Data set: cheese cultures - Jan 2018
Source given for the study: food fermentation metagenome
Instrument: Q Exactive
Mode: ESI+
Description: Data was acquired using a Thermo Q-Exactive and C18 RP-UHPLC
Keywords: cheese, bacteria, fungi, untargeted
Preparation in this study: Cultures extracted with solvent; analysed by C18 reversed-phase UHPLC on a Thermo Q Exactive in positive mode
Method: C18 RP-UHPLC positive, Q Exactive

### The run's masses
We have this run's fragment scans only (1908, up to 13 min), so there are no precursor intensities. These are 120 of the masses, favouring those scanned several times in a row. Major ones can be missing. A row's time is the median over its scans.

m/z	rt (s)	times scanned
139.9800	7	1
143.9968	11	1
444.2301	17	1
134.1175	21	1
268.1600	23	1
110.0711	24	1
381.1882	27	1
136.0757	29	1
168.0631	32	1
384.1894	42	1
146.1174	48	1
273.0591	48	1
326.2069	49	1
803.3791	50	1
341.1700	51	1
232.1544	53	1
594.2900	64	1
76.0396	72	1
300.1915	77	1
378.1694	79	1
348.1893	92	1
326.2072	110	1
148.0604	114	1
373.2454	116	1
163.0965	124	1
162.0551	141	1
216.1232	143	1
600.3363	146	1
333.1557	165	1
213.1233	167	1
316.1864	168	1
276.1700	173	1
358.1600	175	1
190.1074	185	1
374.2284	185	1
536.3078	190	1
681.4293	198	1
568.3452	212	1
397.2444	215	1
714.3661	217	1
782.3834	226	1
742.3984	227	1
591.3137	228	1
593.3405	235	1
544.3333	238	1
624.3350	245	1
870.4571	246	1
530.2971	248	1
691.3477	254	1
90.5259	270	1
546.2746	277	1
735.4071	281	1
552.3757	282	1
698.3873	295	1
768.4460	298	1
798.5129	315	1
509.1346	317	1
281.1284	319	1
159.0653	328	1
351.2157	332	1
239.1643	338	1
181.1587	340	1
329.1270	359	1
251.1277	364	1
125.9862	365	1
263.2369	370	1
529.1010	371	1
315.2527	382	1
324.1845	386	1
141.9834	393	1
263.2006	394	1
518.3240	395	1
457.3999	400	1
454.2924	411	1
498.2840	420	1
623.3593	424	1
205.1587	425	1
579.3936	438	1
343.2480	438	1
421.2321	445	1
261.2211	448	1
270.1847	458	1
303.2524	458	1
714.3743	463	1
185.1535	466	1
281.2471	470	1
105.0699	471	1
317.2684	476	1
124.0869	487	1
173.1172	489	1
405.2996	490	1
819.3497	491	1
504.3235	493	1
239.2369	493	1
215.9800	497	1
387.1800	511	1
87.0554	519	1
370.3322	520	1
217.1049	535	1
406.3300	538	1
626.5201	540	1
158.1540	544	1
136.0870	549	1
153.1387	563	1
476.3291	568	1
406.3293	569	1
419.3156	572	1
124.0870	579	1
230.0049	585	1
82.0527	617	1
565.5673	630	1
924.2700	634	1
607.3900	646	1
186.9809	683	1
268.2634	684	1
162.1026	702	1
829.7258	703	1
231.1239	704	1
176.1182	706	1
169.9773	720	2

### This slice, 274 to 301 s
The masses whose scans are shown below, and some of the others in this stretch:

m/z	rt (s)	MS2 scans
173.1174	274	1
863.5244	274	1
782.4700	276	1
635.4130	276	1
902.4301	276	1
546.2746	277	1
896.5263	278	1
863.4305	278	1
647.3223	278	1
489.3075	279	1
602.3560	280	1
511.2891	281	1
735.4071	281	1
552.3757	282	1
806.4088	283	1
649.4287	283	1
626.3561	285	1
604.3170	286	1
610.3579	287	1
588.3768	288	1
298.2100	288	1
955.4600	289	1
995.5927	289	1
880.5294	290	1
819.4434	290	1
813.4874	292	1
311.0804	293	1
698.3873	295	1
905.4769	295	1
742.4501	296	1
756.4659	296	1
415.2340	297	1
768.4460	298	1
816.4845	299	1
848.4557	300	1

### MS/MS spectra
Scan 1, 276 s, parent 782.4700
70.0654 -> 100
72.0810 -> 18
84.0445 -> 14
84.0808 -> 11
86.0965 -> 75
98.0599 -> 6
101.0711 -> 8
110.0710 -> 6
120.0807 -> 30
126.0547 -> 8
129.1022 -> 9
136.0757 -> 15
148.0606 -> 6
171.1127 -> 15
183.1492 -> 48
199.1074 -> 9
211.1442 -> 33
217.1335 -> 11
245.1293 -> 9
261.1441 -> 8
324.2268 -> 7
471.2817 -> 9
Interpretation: By mass alone: 171.1127 C8H15N2O2+, 148.0606 C5H10NO4+, 136.0757 C8H10NO+, 129.1022 C6H13N2O+, 126.0547 C6H8NO2+, 120.0807 C8H10N+, 110.0710 C5H8N3+, 101.0711 C4H9N2O+, 98.0599 C5H8NO+, 86.0965 C5H12N+, 84.0808 C5H10N+, 84.0445 C4H6NO+, 72.0810 C4H10N+, 70.0654 C4H8N+.

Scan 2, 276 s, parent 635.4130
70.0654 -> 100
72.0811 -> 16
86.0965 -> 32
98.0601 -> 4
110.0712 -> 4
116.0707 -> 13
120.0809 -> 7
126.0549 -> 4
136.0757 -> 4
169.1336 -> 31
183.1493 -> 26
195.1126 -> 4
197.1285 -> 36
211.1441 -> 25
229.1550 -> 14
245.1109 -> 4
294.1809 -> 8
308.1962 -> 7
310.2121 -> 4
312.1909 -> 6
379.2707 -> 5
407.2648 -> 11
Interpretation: Ion C32H55N6O7+, likely [M+H]+ of C32H54N6O7; structure open. Class: Polypeptides.
Peaks: 70.0654 = C4H8N+; 72.0811 = C4H10N+; 86.0965 = C5H12N+; 98.0601 = C5H8NO+; 116.0707 = C5H10NO2+; 120.0809 = C8H10N+; 126.0549 = C6H8NO2+; 136.0757 = C8H10NO+; 169.1336 = C9H17N2O+; 183.1493 = C10H19N2O+; 197.1285 = C10H17N2O2+; 211.1441 = C11H19N2O2+; 229.1550 = C11H21N2O3+; 294.1809 = C15H24N3O3+; 308.1962 = C16H26N3O3+; 312.1909 = C15H26N3O4+; 379.2707 = C20H35N4O3+; 407.2648 = C21H35N4O4+

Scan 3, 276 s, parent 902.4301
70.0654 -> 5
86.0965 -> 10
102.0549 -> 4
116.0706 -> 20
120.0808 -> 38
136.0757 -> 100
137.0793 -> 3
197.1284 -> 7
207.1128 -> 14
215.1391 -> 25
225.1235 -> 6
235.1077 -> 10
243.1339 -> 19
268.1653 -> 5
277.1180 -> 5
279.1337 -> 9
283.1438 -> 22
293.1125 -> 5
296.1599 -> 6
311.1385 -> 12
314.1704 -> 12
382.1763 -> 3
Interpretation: Ion formula C46H60N7O12+; adduct and structure open.
Peaks: 70.0654 = C4H8N+; 86.0965 = C5H12N+; 102.0549 = C4H8NO2+; 116.0706 = C5H10NO2+; 120.0808 = C8H10N+; 136.0757 = C8H10NO+; 197.1284 = C10H17N2O2+; 207.1128 = C11H15N2O2+; 215.1391 = C10H19N2O3+; 225.1235 = C11H17N2O3+; 235.1077 = C12H15N2O3+; 243.1339 = C11H19N2O4+; 268.1653 = C13H22N3O3+; 277.1180 = C14H17N2O4+; 279.1337 = C14H19N2O4+; 283.1438 = C17H19N2O2+; 293.1125 = C14H17N2O5+; 296.1599 = C14H22N3O4+; 311.1385 = C18H19N2O3+; 314.1704 = C14H24N3O5+

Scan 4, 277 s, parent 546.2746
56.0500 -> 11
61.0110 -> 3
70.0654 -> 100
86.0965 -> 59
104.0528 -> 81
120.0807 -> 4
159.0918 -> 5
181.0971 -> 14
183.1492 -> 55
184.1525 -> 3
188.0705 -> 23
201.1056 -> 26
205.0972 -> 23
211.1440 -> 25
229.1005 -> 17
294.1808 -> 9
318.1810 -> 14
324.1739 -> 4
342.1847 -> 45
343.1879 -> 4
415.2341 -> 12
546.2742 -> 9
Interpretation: Ion C27H40N5O5S+, likely [M+H]+ of C27H39N5O5S; structure open.
Peaks: 56.0500 = C3H6N+; 70.0654 = C4H8N+; 86.0965 = C5H12N+; 104.0528 = C4H10NS+; 120.0807 = C8H10N+; 159.0918 = C10H11N2+; 181.0971 = C9H13N2O2+; 183.1492 = C10H19N2O+; 188.0705 = C11H10NO2+; 201.1056 = C9H17N2OS+; 205.0972 = C11H13N2O2+; 211.1440 = C11H19N2O2+; 294.1808 = C15H24N3O3+; 318.1810 = C17H24N3O3+; 415.2341 = C22H31N4O4+ (C5H9NOS lost); 546.2742 = C27H40N5O5S+ (precursor)
Candidates for C27H39N5O5S [M+H]+, with the chance of each: CSCCC(N)C(=O)N1CCCC1C(=O)NC(CC(C)C)C(=O)NC(Cc1c[nH]c2ccccc12)C(=O)O (in silico) (8%); CCC(C)C(NC(=O)C1CCCN1C(=O)C(N)CCSC)C(=O)NC(Cc1c[nH]c2ccccc12)C(=O)O (in silico) (6%); not listed (86%)

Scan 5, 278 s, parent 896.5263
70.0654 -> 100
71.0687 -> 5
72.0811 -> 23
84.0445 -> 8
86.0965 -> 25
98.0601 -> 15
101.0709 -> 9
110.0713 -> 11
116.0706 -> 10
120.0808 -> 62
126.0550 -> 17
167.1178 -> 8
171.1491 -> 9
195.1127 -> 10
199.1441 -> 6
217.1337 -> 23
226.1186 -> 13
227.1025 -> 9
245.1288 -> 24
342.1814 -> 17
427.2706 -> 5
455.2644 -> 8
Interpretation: Ion C45H70N9O10+, likely [M+H]+ of C45H69N9O10; structure open.
Peaks: 70.0654 = C4H8N+; 72.0811 = C4H10N+; 84.0445 = C4H6NO+; 86.0965 = C5H12N+; 98.0601 = C5H8NO+; 101.0709 = C4H9N2O+; 110.0713 = C5H8N3+; 116.0706 = C5H10NO2+; 120.0808 = C8H10N+; 126.0550 = C6H8NO2+; 167.1178 = C9H15N2O+; 171.1491 = C9H19N2O+; 195.1127 = C10H15N2O2+; 199.1441 = C10H19N2O2+; 217.1337 = C13H17N2O+; 226.1186 = C10H16N3O3+; 227.1025 = C10H15N2O4+; 245.1288 = C14H17N2O2+; 342.1814 = C19H24N3O3+

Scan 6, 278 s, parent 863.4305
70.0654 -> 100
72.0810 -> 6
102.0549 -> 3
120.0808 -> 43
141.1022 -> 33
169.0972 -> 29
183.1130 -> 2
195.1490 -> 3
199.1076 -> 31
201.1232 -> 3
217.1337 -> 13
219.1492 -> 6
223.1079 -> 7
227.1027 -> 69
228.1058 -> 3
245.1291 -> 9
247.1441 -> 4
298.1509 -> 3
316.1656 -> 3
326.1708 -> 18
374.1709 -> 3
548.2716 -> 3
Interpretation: Ion formula C43H59N8O11+; adduct and structure open.
Peaks: 70.0654 = C4H8N+; 72.0810 = C4H10N+; 120.0808 = C8H10N+; 141.1022 = C7H13N2O+; 169.0972 = C8H13N2O2+; 199.1076 = C9H15N2O3+; 217.1337 = C13H17N2O+; 219.1492 = C13H19N2O+; 223.1079 = C11H15N2O3+; 227.1027 = C10H15N2O4+; 245.1291 = C14H17N2O2+; 247.1441 = C14H19N2O2+; 326.1708 = C15H24N3O5+

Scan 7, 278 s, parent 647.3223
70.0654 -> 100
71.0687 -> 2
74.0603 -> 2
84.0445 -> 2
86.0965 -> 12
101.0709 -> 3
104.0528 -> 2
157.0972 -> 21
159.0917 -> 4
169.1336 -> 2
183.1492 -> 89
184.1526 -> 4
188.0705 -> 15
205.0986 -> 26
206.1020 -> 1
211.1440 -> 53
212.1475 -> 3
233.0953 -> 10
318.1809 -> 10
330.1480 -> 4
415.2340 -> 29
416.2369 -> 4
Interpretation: Ion C31H47N6O7S+, likely [M+H]+ of C31H46N6O7S; structure open.
Peaks: 70.0654 = C4H8N+; 86.0965 = C5H12N+; 157.0972 = C7H13N2O2+; 159.0917 = C10H11N2+; 183.1492 = C10H19N2O+; 188.0705 = C11H10NO2+; 211.1440 = C11H19N2O2+; 318.1809 = C17H24N3O3+

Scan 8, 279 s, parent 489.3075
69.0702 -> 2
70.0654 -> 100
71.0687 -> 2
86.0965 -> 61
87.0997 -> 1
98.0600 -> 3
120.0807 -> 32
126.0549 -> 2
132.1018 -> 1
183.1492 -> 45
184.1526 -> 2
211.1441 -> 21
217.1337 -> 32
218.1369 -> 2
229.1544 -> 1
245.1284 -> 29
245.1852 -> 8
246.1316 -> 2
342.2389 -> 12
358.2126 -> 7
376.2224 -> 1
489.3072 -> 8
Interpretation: Ion C26H41N4O5+, likely [M+H]+ of C26H40N4O5; structure open. Class: Polypeptides.
Peaks: 70.0654 = C4H8N+; 86.0965 = C5H12N+; 120.0807 = C8H10N+; 183.1492 = C10H19N2O+; 211.1441 = C11H19N2O2+; 217.1337 = C13H17N2O+; 245.1284 = C14H17N2O2+; 245.1852 = C12H25N2O3+; 342.2389 = C17H32N3O4+ (C9H9NO lost); 358.2126 = C20H28N3O3+ (C6H13NO2 lost); 489.3072 = C26H41N4O5+ (precursor)
Candidates for C26H40N4O5 [M+H]+, with the chance of each: CCC(C)C(NC(=O)C(NC(=O)C1CCCN1C(=O)C(N)Cc1ccccc1)C(C)CC)C(=O)O (in silico) (8%); CCC(C)C(NC(=O)C1CCCN1C(=O)C(N)Cc1ccccc1)C(=O)NC(CC(C)C)C(=O)O (in silico) (4%); CCC(C)C(NC(=O)C(CC(C)C)NC(=O)C1CCCN1C(=O)C(N)Cc1ccccc1)C(=O)O (in silico) (3%); not listed (85%)

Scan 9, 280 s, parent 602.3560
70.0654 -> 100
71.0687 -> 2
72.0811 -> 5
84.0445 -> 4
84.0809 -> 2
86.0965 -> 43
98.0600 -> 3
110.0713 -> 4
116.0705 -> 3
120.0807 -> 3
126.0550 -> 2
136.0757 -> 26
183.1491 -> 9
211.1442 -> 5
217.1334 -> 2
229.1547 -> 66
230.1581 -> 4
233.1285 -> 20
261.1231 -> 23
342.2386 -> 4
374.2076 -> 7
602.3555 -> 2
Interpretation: Ion C31H48N5O7+, likely [M+H]+ of C31H47N5O7; structure open. Class: Polypeptides.
Peaks: 70.0654 = C4H8N+; 72.0811 = C4H10N+; 86.0965 = C5H12N+; 136.0757 = C8H10NO+; 183.1491 = C10H19N2O+; 211.1442 = C11H19N2O2+; 229.1547 = C11H21N2O3+; 233.1285 = C13H17N2O2+; 261.1231 = C14H17N2O3+; 374.2076 = C20H28N3O4+; 602.3555 = C31H48N5O7+ (precursor)

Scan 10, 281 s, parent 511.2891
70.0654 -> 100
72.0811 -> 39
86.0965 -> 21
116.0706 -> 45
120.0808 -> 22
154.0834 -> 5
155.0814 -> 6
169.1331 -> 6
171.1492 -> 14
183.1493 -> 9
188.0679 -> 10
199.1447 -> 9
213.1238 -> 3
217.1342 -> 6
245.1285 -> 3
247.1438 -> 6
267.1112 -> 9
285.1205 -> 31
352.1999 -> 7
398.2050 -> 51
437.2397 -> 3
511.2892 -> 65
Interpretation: Elutes with scan 8, and together they fit one molecule, C26H40N4O5, as [M+H]+ there and [M+Na]+ here. That would make the ion C26H40N4NaO5+.
Peaks: 70.0654 = C4H8N+; 72.0811 = C4H10N+; 86.0965 = C5H12N+; 116.0706 = C5H10NO2+; 120.0808 = C8H10N+; 154.0834 = C6H13NNaO2+; 155.0814 = C7H11N2O2+; 169.1331 = C9H17N2O+; 171.1492 = C9H19N2O+; 183.1493 = C10H19N2O+; 188.0679 = C9H11NNaO2+; 199.1447 = C10H19N2O2+; 217.1342 = C13H17N2O+; 247.1438 = C14H19N2O2+; 267.1112 = C14H16N2NaO2+; 352.1999 = C19H27N3NaO2+ (C7H13NO3 lost); 398.2050 = C20H29N3NaO4+ (C6H11NO lost); 511.2892 = C26H40N4NaO5+ (precursor)

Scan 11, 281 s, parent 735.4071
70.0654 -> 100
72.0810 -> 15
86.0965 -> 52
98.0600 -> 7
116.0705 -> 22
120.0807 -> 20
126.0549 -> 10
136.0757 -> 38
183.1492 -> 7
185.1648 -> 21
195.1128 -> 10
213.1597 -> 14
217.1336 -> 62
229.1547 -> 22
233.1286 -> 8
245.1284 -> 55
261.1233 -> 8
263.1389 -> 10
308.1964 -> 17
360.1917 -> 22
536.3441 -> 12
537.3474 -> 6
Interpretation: Ion C39H55N6O8+, likely [M+H]+ of C39H54N6O8; structure open.
Peaks: 70.0654 = C4H8N+; 72.0810 = C4H10N+; 86.0965 = C5H12N+; 98.0600 = C5H8NO+; 116.0705 = C5H10NO2+; 120.0807 = C8H10N+; 126.0549 = C6H8NO2+; 136.0757 = C8H10NO+; 183.1492 = C10H19N2O+; 185.1648 = C10H21N2O+; 195.1128 = C10H15N2O2+; 213.1597 = C11H21N2O2+; 217.1336 = C13H17N2O+; 229.1547 = C11H21N2O3+; 233.1286 = C13H17N2O2+; 245.1284 = C14H17N2O2+; 261.1233 = C14H17N2O3+; 263.1389 = C14H19N2O3+; 308.1964 = C16H26N3O3+; 360.1917 = C19H26N3O4+; 536.3441 = C27H46N5O6+ (C12H9NO2 lost); 537.3474 = C36H45N2O2+ (C3H10N4O6 lost)
Candidates for C39H54N6O8 [M+H]+, with the chance of each: CC(C)CC(N)C(=O)NC(C(=O)NC(Cc1ccc(O)cc1)C(=O)N1CCCC1C(=O)NC(Cc1ccccc1)C(=O)N1CCCC1C(=O)O)C(C)C (51%); not listed (49%)

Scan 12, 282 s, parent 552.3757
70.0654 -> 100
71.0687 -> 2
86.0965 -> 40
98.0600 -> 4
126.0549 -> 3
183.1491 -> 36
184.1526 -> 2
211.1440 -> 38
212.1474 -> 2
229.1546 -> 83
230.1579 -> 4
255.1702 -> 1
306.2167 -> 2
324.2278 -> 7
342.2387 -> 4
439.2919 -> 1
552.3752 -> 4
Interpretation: Ion C28H50N5O6+, likely [M+H]+ of C28H49N5O6; structure open.
Peaks: 70.0654 = C4H8N+; 86.0965 = C5H12N+; 183.1491 = C10H19N2O+; 211.1440 = C11H19N2O2+; 229.1546 = C11H21N2O3+; 324.2278 = C17H30N3O3+; 552.3752 = C28H50N5O6+ (precursor)
Candidates for C28H49N5O6 [M+H]+, with the chance of each: CC(C)CC(N)C(=O)N1CCCC1C(=O)NC(CC(C)C)C(=O)N1CCCC1C(=O)NC(CC(C)C)C(=O)O (22%); CCC(C)C(N)C(=O)N1CCCC1C(=O)NC(C(=O)N1CCCC1C(=O)NC(C(=O)O)C(C)CC)C(C)CC (in silico) (14%); not listed (64%)

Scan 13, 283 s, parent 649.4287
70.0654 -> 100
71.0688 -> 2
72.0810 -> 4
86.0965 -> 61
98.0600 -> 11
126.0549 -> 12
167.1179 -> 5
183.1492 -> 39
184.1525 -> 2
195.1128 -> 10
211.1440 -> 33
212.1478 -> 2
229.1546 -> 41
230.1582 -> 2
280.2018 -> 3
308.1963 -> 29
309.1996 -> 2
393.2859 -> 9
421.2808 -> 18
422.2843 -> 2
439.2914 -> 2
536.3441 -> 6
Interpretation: Ion C33H57N6O7+, likely [M+H]+ of C33H56N6O7; structure open. Class: Polypeptides.
Peaks: 70.0654 = C4H8N+; 86.0965 = C5H12N+; 98.0600 = C5H8NO+; 126.0549 = C6H8NO2+; 167.1179 = C9H15N2O+; 183.1492 = C10H19N2O+; 195.1128 = C10H15N2O2+; 211.1440 = C11H19N2O2+; 229.1546 = C11H21N2O3+; 308.1963 = C16H26N3O3+; 421.2808 = C22H37N4O4+; 536.3441 = C27H46N5O6+ (C6H11NO lost)

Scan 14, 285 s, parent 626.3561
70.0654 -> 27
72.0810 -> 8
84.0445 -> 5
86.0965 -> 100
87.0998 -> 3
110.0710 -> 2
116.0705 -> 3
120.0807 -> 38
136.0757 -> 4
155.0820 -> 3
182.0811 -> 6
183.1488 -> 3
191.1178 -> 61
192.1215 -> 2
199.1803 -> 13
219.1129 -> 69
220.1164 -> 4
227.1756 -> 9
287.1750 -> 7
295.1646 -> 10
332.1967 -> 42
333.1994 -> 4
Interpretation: Ion formula C33H48N5O7+; adduct and structure open.
Peaks: 70.0654 = C4H8N+; 72.0810 = C4H10N+; 84.0445 = C4H6NO+; 86.0965 = C5H12N+; 120.0807 = C8H10N+; 136.0757 = C8H10NO+; 182.0811 = C9H12NO3+; 191.1178 = C11H15N2O+; 199.1803 = C11H23N2O+; 219.1129 = C12H15N2O2+; 227.1756 = C12H23N2O2+; 287.1750 = C17H23N2O2+; 295.1646 = C15H23N2O4+; 332.1967 = C18H26N3O3+

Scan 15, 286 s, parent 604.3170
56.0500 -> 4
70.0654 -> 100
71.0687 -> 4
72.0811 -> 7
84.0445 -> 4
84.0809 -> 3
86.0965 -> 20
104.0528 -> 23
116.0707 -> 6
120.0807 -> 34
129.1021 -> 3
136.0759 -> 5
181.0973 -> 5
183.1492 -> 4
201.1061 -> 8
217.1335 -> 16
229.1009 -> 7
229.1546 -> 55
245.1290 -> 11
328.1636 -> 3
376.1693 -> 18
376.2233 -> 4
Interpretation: Ion C30H46N5O6S+, likely [M+H]+ of C30H45N5O6S; structure open.
Peaks: 70.0654 = C4H8N+; 72.0811 = C4H10N+; 84.0445 = C4H6NO+; 86.0965 = C5H12N+; 104.0528 = C4H10NS+; 116.0707 = C5H10NO2+; 120.0807 = C8H10N+; 136.0759 = C8H10NO+; 181.0973 = C9H13N2O2+; 183.1492 = C10H19N2O+; 201.1061 = C9H17N2OS+; 217.1335 = C13H17N2O+; 229.1546 = C11H21N2O3+; 245.1290 = C14H17N2O2+; 376.1693 = C19H26N3O3S+; 376.2233 = C20H30N3O4+

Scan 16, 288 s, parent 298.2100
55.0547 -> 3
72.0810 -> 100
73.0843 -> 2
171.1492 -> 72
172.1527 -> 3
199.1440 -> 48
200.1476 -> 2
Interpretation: By mass alone: 171.1492 C9H19N2O+, 72.0810 C4H10N+.

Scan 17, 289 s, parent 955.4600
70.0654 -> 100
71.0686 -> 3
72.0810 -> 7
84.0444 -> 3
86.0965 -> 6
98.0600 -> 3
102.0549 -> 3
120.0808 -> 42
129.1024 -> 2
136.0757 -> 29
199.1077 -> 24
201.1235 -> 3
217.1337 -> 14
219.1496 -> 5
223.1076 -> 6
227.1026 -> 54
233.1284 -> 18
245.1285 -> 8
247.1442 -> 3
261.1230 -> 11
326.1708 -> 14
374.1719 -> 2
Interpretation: By mass alone: 136.0757 C8H10NO+, 120.0808 C8H10N+, 86.0965 C5H12N+, 72.0810 C4H10N+, 70.0654 C4H8N+.

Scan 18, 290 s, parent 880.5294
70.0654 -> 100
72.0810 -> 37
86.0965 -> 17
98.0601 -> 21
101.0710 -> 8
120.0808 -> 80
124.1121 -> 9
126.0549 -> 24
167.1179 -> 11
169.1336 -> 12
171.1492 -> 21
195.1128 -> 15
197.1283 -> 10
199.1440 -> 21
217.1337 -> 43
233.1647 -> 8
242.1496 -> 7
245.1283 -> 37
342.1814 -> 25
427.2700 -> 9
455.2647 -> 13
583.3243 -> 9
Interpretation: By mass alone: 171.1492 C9H19N2O+, 169.1336 C9H17N2O+, 167.1179 C9H15N2O+, 126.0549 C6H8NO2+, 124.1121 C8H14N+, 120.0808 C8H10N+, 101.0710 C4H9N2O+, 98.0601 C5H8NO+, 86.0965 C5H12N+, 72.0810 C4H10N+, 70.0654 C4H8N+.

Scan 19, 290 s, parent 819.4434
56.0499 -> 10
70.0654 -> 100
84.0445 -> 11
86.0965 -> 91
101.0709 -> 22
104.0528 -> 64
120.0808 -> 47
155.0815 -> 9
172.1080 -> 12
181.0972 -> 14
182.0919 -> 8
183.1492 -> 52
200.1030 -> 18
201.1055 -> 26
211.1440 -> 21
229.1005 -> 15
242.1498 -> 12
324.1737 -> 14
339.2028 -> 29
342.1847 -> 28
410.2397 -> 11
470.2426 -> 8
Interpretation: By mass alone: 172.1080 C7H14N3O2+, 155.0815 C7H11N2O2+, 120.0808 C8H10N+, 101.0709 C4H9N2O+, 86.0965 C5H12N+, 84.0445 C4H6NO+, 70.0654 C4H8N+, 56.0499 C3H6N+.

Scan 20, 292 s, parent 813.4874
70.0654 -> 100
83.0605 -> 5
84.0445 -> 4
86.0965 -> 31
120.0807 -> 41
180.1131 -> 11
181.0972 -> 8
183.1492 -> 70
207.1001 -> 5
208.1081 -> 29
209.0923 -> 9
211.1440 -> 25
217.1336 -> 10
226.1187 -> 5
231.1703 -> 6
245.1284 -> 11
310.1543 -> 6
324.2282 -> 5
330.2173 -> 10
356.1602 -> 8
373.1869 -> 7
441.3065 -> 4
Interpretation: By mass alone: 120.0807 C8H10N+, 86.0965 C5H12N+, 83.0605 C4H7N2+, 70.0654 C4H8N+.

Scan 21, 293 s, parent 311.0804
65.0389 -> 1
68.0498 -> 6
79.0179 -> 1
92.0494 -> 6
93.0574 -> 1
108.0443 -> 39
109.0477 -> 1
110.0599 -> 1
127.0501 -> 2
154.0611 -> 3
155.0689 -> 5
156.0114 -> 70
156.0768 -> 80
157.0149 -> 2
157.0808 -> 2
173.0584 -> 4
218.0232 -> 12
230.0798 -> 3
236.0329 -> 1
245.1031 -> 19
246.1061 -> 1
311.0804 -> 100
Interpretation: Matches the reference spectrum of Sulfadimethoxine. Formula C12H14N4O4S, ion [M+H]+, structure n1c(OC)cc(NS(=O)(=O)c2ccc(N)cc2)nc1OC. The spectrum does not separate it from Sulfadoxine (COc1ncnc(NS(=O)(=O)c2ccc(N)cc2)c1OC).
Peaks: 65.0389 = C5H5+; 92.0494 = C6H6N+; 108.0443 = C6H6NO+; 110.0599 = C6H8NO+; 127.0501 = C5H7N2O2+ (C7H8N2O2S lost); 154.0611 = C6H8N3O2+ (C6H7NO2S lost); 156.0114 = C6H6NO2S+ (C6H9N3O2 lost); 156.0768 = C6H10N3O2+ (C6H5NO2S lost); 218.0232 = C6H8N3O4S+ (C6H7N lost); 245.1031 = C12H13N4O2+ (H2O2S lost); 311.0804 = C12H15N4O4S+ (precursor)

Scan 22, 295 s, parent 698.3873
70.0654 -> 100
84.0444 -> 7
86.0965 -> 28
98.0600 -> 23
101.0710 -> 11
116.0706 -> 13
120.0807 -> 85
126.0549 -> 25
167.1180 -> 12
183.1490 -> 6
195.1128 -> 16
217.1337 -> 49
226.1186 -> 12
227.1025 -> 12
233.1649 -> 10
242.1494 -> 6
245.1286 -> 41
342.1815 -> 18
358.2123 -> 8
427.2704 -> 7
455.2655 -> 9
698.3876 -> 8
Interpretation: Ion C35H52N7O8+, likely [M+H]+ of C35H51N7O8; structure open. Class: Polypeptides.
Peaks: 70.0654 = C4H8N+; 84.0444 = C4H6NO+; 86.0965 = C5H12N+; 98.0600 = C5H8NO+; 101.0710 = C4H9N2O+; 116.0706 = C5H10NO2+; 120.0807 = C8H10N+; 126.0549 = C6H8NO2+; 167.1180 = C9H15N2O+; 183.1490 = C10H19N2O+; 195.1128 = C10H15N2O2+; 217.1337 = C13H17N2O+; 226.1186 = C10H16N3O3+; 227.1025 = C10H15N2O4+; 233.1649 = C14H21N2O+; 242.1494 = C11H20N3O3+; 245.1286 = C14H17N2O2+; 342.1815 = C19H24N3O3+; 358.2123 = C20H28N3O3+; 698.3876 = C35H52N7O8+ (precursor)
Candidates for C35H51N7O8 [M+H]+, with the chance of each: CC(C)CC(NC(=O)C(Cc1ccccc1)NC(=O)C1CCCN1C(=O)C1CCCN1)C(=O)NC(CCC(N)=O)C(=O)N1CCCC1C(=O)O (in silico) (11%); CCC(C)C(NC(=O)C(Cc1ccccc1)NC(=O)C1CCCN1C(=O)C1CCCN1)C(=O)NC(CCC(N)=O)C(=O)N1CCCC1C(=O)O (in silico) (4%); not listed (85%)

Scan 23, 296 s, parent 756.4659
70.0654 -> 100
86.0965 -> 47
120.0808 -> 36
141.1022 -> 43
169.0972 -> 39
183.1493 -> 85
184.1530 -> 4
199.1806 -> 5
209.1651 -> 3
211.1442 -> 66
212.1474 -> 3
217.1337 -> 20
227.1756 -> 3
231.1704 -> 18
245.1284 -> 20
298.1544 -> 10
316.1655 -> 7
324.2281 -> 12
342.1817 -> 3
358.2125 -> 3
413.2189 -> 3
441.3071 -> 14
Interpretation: Ion C39H62N7O8+, likely [M+H]+ of C39H61N7O8; structure open. Class: Polypeptides.
Peaks: 70.0654 = C4H8N+; 86.0965 = C5H12N+; 120.0808 = C8H10N+; 141.1022 = C7H13N2O+; 169.0972 = C8H13N2O2+; 183.1493 = C10H19N2O+; 199.1806 = C11H23N2O+; 211.1442 = C11H19N2O2+; 217.1337 = C13H17N2O+; 231.1704 = C11H23N2O3+; 245.1284 = C14H17N2O2+; 298.1544 = C17H20N3O2+; 316.1655 = C17H22N3O3+; 324.2281 = C17H30N3O3+; 441.3071 = C22H41N4O5+

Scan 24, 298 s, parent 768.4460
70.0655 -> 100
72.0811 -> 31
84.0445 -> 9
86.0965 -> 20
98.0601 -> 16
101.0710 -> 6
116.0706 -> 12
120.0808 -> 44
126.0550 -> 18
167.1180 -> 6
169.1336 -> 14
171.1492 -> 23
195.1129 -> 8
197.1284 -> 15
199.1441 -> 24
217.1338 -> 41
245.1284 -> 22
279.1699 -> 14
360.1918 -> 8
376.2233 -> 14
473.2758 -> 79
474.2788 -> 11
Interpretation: By mass alone: 171.1492 C9H19N2O+, 169.1336 C9H17N2O+, 167.1180 C9H15N2O+, 126.0550 C6H8NO2+, 120.0808 C8H10N+, 116.0706 C5H10NO2+, 101.0710 C4H9N2O+, 98.0601 C5H8NO+, 86.0965 C5H12N+, 84.0445 C4H6NO+, 72.0811 C4H10N+, 70.0655 C4H8N+.

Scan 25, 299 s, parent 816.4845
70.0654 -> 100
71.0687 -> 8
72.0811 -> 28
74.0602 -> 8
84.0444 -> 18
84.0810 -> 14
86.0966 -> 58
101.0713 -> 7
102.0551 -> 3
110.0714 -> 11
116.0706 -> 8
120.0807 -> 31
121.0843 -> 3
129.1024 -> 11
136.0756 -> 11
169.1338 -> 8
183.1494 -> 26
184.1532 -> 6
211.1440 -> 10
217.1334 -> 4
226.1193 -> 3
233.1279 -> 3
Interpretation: Ion C39H67N7NaO10+, likely [M+Na]+ of C39H67N7O10; structure open. This ion alone may not settle the call.
Peaks: 70.0654 = C4H8N+; 72.0811 = C4H10N+; 74.0602 = C3H8NO+; 84.0444 = C4H6NO+; 84.0810 = C5H10N+; 86.0966 = C5H12N+; 101.0713 = C4H9N2O+; 110.0714 = C5H8N3+; 116.0706 = C5H10NO2+; 120.0807 = C8H10N+; 129.1024 = C6H13N2O+; 136.0756 = C8H10NO+; 169.1338 = C9H17N2O+; 183.1494 = C10H19N2O+; 211.1440 = C11H19N2O2+

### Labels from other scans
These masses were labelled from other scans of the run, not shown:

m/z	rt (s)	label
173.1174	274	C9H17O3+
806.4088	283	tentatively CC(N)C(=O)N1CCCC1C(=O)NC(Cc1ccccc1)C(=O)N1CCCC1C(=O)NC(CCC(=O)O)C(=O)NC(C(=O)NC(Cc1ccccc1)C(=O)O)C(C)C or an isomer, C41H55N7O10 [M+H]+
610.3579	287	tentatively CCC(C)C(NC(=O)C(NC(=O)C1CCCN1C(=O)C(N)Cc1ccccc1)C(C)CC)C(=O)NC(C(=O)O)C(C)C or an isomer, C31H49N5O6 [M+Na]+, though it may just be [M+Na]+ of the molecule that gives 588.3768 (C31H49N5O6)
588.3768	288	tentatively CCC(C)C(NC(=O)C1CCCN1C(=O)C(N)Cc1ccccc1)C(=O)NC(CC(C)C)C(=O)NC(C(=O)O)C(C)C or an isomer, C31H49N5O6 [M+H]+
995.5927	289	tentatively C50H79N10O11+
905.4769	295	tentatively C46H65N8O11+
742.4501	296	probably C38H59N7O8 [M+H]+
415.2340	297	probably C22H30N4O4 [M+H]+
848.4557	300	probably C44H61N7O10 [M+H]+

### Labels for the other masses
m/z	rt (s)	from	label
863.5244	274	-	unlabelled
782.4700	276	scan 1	unlabelled
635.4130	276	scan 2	probably C32H54N6O7 [M+H]+
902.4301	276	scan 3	C46H60N7O12+
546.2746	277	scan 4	probably C27H39N5O5S [M+H]+
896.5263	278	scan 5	probably C45H69N9O10 [M+H]+
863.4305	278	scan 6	C43H59N8O11+
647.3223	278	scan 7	probably C31H46N6O7S [M+H]+
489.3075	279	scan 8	probably C26H40N4O5 [M+H]+
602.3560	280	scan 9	probably C31H47N5O7 [M+H]+
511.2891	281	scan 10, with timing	probably [M+Na]+ of the molecule that gives 489.3075 (C26H40N4O5)
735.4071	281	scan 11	probably C39H54N6O8 [M+H]+
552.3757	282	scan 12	probably C28H49N5O6 [M+H]+
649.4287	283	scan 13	probably C33H56N6O7 [M+H]+
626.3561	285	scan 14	C33H48N5O7+
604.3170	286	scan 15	probably C30H45N5O6S [M+H]+
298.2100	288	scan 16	unlabelled
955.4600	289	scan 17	unlabelled
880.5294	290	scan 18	unlabelled
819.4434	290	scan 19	unlabelled
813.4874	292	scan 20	unlabelled
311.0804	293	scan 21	putatively Sulfadimethoxine or an isomer, C12H14N4O4S [M+H]+, often an added standard
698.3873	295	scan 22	probably C35H51N7O8 [M+H]+
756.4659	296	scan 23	probably C39H61N7O8 [M+H]+
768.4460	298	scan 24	unlabelled
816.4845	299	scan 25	probably C39H67N7O10 [M+Na]+

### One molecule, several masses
- At 279 s, 2 masses probably come from one molecule, C26H40N4O5: 489.3075 [M+H]+ and 511.2891 [M+Na]+.